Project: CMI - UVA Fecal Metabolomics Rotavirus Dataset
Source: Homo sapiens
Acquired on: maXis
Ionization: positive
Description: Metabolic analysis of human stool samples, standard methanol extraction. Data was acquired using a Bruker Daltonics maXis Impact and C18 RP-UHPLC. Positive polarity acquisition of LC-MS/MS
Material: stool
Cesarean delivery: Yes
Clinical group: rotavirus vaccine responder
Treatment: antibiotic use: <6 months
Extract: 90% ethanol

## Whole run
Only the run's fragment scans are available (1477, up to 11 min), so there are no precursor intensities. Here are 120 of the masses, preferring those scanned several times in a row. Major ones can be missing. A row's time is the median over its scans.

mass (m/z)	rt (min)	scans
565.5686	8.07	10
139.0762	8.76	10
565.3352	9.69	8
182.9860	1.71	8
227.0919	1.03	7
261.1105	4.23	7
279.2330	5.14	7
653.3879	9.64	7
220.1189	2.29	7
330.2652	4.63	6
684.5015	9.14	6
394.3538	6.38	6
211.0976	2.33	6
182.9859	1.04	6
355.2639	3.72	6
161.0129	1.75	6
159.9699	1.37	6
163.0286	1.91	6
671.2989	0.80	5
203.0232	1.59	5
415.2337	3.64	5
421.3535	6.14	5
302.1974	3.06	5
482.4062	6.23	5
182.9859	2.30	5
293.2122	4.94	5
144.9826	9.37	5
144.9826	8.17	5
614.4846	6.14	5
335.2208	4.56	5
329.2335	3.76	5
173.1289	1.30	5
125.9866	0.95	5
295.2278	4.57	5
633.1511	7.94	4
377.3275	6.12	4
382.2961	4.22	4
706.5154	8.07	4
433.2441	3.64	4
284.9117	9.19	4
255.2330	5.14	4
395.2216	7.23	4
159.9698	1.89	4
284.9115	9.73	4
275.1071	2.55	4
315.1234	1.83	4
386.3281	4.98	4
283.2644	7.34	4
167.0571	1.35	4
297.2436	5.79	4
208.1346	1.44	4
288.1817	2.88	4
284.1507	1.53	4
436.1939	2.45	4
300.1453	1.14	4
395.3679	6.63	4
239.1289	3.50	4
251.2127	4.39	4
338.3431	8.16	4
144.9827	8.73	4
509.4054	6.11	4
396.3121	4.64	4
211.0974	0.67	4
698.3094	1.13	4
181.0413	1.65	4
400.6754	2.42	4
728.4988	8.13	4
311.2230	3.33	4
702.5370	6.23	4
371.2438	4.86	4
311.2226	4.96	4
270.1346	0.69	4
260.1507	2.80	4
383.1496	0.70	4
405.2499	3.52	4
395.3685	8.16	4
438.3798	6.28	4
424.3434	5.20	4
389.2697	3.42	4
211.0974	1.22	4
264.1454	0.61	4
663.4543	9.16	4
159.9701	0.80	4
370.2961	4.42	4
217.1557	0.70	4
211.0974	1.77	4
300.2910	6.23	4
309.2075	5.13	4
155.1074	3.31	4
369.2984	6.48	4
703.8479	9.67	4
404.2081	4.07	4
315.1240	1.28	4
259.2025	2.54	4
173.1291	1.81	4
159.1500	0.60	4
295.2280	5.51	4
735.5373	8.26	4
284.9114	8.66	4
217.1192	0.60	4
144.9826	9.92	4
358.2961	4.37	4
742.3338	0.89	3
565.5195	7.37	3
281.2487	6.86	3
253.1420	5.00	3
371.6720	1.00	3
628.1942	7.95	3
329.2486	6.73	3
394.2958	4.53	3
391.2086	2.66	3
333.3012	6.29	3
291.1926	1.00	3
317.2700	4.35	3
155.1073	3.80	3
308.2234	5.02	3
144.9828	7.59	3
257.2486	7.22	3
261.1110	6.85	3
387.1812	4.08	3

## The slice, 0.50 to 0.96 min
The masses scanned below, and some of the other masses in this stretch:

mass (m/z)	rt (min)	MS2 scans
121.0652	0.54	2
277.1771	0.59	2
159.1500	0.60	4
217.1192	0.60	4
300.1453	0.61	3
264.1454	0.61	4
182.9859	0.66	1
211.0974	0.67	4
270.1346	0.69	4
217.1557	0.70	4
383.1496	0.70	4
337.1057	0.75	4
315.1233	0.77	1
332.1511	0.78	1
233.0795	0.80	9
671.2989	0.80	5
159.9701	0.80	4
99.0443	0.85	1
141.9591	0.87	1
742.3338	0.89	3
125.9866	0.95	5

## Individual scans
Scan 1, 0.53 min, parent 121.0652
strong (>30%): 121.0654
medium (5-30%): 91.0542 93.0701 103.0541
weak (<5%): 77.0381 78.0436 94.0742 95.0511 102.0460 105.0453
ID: The ion is C8H9O+.
Peak assignments: 77.0381 = C6H5+ (C2H4O lost); 91.0542 = C7H7+ (CH2O lost); 93.0701 = C7H9+ (CO lost); 103.0541 = C8H7+ (H2O lost); 121.0654 = C8H9O+ (precursor)

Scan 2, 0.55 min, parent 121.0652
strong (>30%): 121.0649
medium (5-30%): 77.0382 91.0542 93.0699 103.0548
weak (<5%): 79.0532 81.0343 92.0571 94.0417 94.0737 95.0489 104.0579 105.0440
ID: The ion is C8H9O+.
Peak assignments: 77.0382 = C6H5+ (C2H4O lost); 91.0542 = C7H7+ (CH2O lost); 93.0699 = C7H9+ (CO lost); 95.0489 = C6H7O+ (C2H2 lost); 103.0548 = C8H7+ (H2O lost); 121.0649 = C8H9O+ (precursor)

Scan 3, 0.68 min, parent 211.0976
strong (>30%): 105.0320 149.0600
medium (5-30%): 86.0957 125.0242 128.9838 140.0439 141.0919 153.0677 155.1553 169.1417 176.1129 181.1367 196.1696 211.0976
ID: Ion formula probably C11H15O4+.
Peak assignments: 125.0242 = C6H5O3+ (C5H10O lost); 141.0919 = C8H13O2+ (C3H2O2 lost); 149.0600 = C9H9O2+ (C2H6O2 lost); 211.0976 = C11H15O4+ (precursor)

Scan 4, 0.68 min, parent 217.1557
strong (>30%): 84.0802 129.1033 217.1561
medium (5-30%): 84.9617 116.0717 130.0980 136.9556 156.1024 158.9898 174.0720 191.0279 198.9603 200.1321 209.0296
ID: Likely formula C10H20N2O3 ([M+H]+, ion C10H21N2O3+).

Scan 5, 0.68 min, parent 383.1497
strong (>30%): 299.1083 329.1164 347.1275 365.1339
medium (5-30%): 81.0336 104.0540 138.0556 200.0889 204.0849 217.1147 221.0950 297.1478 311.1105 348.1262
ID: Likely formula C14H26N2O8S ([M+H]+, ion C14H27N2O8S+). Likely class: Carboxylic acids and derivatives. A better scan would help confirm this.
Peak assignments: 81.0336 = C5H5O+; 104.0540 = C4H10NS+; 138.0556 = C7H8NO2+; 204.0849 = C12H14NS+; 221.0950 = C8H17N2O3S+; 297.1478 = C11H25N2O5S+ (C3H2O3 lost); 329.1164 = C14H21N2O5S+ (3 H2O lost); 347.1275 = C14H23N2O6S+ (2 H2O lost)
Possible structures for C14H26N2O8S [M+H]+ (probability): CSCCC(NCC(=O)C(O)C(O)C(O)CO)C(=O)NC(C)C(=O)O (in silico): 8%; CSCCC(NC(=O)C(C)NCC(=O)C(O)C(O)C(O)CO)C(=O)O (in silico): 3%; other: 89%

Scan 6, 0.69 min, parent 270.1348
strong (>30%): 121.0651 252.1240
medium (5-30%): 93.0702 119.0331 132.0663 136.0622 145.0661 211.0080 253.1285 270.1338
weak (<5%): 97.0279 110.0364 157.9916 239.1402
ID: Likely formula C13H19NO5 ([M+H]+, ion C13H20NO5+). A better scan would help confirm this.
Peak assignments: 93.0702 = C7H9+; 97.0279 = C5H5O2+; 121.0651 = C8H9O+; 132.0663 = C5H10NO3+; 252.1240 = C13H18NO4+ (H2O lost); 270.1338 = C13H20NO5+ (precursor)

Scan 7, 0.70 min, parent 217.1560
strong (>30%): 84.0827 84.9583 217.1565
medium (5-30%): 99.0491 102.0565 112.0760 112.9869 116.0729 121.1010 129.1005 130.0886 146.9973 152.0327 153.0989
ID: The ion is C10H21N2O3+. A better scan would help confirm this. Some main peaks are unassigned, so the spectrum may be mixed.

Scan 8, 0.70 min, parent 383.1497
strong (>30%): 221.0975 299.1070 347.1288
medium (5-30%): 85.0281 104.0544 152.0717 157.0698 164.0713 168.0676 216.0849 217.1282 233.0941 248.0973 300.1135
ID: Likely formula C14H26N2O8S ([M+H]+, ion C14H27N2O8S+). A better scan would help confirm this.
Peak assignments: 85.0281 = C4H5O2+; 152.0717 = C8H10NO2+; 164.0713 = C9H10NO2+; 168.0676 = C11H8N2+•; 216.0849 = C13H14NS+; 299.1070 = C13H19N2O4S+; 300.1135 = C13H20N2O4S+•; 347.1288 = C14H23N2O6S+ (2 H2O lost)
Possible structures for C14H26N2O8S [M+H]+ (probability): CSCCC(NCC(=O)C(O)C(O)C(O)CO)C(=O)NC(C)C(=O)O (in silico): 7%; CSCCC(NC(=O)C(C)NCC(=O)C(O)C(O)C(O)CO)C(=O)O (in silico): 3%; other: 90%

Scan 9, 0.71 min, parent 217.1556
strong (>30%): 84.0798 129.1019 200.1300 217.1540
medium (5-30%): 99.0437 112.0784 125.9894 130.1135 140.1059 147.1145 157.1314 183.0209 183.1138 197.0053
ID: Ion formula probably C10H21N2O3+.

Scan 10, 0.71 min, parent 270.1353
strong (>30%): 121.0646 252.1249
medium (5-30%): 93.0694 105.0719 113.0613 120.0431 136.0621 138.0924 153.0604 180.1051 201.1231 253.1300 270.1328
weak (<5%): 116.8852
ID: The ion is C13H20NO5+. A better scan would help confirm this.

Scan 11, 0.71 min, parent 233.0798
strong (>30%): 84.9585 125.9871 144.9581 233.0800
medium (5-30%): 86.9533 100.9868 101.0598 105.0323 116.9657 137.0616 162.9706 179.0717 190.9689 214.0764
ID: By mass alone: 101.0598 C5H9O2+.

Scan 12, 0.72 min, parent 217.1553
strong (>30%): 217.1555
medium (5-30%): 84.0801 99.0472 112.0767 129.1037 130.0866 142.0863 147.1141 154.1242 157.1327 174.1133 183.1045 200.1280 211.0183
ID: Likely formula C10H20N2O3 ([M+H]+, ion C10H21N2O3+).

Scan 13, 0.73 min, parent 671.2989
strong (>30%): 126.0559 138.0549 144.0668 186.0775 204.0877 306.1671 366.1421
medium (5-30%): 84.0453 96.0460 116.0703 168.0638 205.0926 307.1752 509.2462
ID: Ion formula probably C26H47N4O16+.
Peak assignments: 84.0453 = C4H6NO+; 116.0703 = C5H10NO2+; 126.0559 = C6H8NO2+; 138.0549 = C7H8NO2+; 144.0668 = C6H10NO3+; 204.0877 = C8H14NO5+; 306.1671 = C12H24N3O6+; 307.1752 = C14H27O7+; 366.1421 = C17H22N2O7+•; 509.2462 = C20H37N4O11+

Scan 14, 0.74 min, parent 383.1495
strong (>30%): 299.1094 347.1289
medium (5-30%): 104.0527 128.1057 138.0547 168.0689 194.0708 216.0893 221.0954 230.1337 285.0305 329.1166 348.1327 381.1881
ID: Likely formula C14H26N2O8S ([M+H]+, ion C14H27N2O8S+). Likely class: Carboxylic acids and derivatives. A better scan would help confirm this.
Peak assignments: 104.0527 = C4H10NS+; 138.0547 = C7H8NO2+; 168.0689 = C5H14NO3S+; 216.0893 = C12H12N2O2+•; 221.0954 = C8H17N2O3S+; 329.1166 = C14H21N2O5S+ (3 H2O lost); 347.1289 = C14H23N2O6S+ (2 H2O lost)
Possible structures for C14H26N2O8S [M+H]+ (probability): CSCCC(NCC(=O)C(O)C(O)C(O)CO)C(=O)NC(C)C(=O)O (in silico): 7%; CSCCC(NC(=O)C(C)NCC(=O)C(O)C(O)C(O)CO)C(=O)O (in silico): 3%; other: 90%

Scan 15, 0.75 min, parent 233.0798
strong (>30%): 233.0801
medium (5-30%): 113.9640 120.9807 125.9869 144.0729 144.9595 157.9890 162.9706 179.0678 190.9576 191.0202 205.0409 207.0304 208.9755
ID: Ion formula probably C11H14NaO4+. Another ion of the same compound would help confirm this. Some main peaks are unassigned, so the spectrum may be mixed.

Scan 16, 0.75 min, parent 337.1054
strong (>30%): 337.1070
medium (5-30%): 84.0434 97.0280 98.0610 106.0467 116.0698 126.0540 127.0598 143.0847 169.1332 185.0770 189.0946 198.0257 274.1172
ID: The ion is C18H18NaO5+. Another ion of the same compound would help confirm this.

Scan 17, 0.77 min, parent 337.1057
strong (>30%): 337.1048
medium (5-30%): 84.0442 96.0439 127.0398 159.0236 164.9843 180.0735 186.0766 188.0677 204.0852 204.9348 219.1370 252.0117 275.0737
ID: Ion formula probably C18H18NaO5+. Another ion of the same compound would help confirm this.

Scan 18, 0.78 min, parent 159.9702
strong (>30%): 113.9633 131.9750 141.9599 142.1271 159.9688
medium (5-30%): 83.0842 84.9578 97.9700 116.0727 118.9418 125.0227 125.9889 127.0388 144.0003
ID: Ion formula probably C4H2NO4S+. A better scan would help confirm this.

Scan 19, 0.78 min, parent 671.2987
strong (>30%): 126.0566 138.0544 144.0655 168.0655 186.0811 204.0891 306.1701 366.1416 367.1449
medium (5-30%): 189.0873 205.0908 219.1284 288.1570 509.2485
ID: Ion formula probably C26H47N4O16+.
Peak assignments: 138.0544 = C7H8NO2+; 144.0655 = C6H10NO3+; 168.0655 = C8H10NO3+; 189.0873 = C7H13N2O4+; 204.0891 = C11H12N2O2+•; 306.1701 = C17H24NO4+; 366.1416 = C17H22N2O7+•

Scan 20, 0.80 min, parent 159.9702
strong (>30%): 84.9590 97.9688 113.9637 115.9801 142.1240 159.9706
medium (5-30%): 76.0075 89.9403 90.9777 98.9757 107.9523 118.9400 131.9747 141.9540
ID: Likely inorganic or metal-containing ion.

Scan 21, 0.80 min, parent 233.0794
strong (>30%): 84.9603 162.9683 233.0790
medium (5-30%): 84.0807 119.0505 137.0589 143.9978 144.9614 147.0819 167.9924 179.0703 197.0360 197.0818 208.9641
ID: By mass alone: 84.0807 C5H10N+.

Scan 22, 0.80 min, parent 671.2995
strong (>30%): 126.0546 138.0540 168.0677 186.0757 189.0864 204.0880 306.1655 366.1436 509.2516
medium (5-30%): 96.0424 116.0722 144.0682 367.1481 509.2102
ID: Ion formula probably C26H47N4O16+.
Peak assignments: 126.0546 = C6H8NO2+; 138.0540 = C5H6N4O+•; 144.0682 = C9H8N2+•; 168.0677 = C11H8N2+•; 186.0757 = C8H12NO4+; 189.0864 = C7H13N2O4+; 204.0880 = C8H14NO5+; 306.1655 = C12H24N3O6+; 366.1436 = C17H22N2O7+•; 509.2516 = C25H37N2O9+

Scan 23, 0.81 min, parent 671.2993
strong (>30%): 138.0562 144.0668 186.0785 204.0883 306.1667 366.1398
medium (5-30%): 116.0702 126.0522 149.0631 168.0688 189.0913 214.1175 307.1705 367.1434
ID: Ion formula probably C26H47N4O16+.
Peak assignments: 116.0702 = C5H10NO2+; 138.0562 = C7H8NO2+; 144.0668 = C6H10NO3+; 168.0688 = C11H8N2+•; 186.0785 = C11H10N2O+•; 189.0913 = C12H13O2+; 306.1667 = C12H24N3O6+; 366.1398 = C14H24NO10+

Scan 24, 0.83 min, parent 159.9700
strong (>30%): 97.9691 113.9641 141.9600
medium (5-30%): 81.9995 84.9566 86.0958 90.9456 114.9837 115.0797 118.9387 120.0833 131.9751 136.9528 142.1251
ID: Likely inorganic or metal-containing ion.

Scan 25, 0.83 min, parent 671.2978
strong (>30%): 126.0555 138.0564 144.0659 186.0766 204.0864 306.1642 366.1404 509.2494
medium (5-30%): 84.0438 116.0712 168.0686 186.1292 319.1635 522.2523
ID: By mass alone: 144.0659 C6H10NO3+, 126.0555 C6H8NO2+, 116.0712 C5H10NO2+.

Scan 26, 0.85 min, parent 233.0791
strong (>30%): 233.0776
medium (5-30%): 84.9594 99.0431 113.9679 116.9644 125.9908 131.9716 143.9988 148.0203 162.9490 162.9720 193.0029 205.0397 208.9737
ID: Ion formula probably C11H14NaO4+. Another ion of the same compound would help confirm this.

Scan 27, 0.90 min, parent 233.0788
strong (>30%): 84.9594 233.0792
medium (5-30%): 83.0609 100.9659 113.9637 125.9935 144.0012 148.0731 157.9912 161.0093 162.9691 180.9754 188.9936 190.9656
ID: Ion formula probably C11H14NaO4+. Another ion of the same compound would help confirm this. Some main peaks are unassigned, so the spectrum may be mixed.

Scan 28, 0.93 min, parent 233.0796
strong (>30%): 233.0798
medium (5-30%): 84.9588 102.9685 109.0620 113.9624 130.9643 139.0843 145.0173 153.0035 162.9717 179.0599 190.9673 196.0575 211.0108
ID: Ion formula probably C11H14NaO4+. Another ion of the same compound would help confirm this. Some main peaks are unassigned, so the spectrum may be mixed.

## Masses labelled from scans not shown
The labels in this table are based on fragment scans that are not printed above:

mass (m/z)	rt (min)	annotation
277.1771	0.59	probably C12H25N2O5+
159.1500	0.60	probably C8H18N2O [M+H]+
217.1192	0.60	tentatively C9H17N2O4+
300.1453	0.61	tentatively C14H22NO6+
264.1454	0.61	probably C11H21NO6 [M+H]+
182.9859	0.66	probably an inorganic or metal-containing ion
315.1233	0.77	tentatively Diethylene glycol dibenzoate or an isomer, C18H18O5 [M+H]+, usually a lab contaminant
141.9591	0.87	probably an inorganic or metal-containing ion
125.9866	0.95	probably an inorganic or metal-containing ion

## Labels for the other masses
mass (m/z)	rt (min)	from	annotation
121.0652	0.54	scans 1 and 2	C8H9O+
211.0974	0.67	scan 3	tentatively C11H15O4+
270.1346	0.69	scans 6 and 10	probably C13H19NO5 [M+H]+
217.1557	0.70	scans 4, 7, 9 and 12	probably C10H20N2O3 [M+H]+
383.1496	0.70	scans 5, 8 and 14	probably C14H26N2O8S [M+H]+
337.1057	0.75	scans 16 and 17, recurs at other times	probably C18H18NaO5+ (perhaps background, or a peak's tail)
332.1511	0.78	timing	probably [M+NH4]+ of the molecule that gives 315.1233 (tentatively Diethylene glycol dibenzoate or an isomer), usually a lab contaminant
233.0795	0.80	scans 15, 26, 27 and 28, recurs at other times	tentatively C11H14NaO4+ (the spectrum may be mixed) (perhaps background, or a peak's tail)
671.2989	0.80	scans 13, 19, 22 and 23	tentatively C26H47N4O16+
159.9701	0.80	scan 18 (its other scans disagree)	tentatively C4H2NO4S+
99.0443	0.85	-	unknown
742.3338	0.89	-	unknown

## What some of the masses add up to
- At 0.77 min, 2 masses probably come from one molecule, tentatively Diethylene glycol dibenzoate or an isomer (C18H18O5), usually a lab contaminant: 315.1233 [M+H]+ and 332.1511 [M+NH4]+.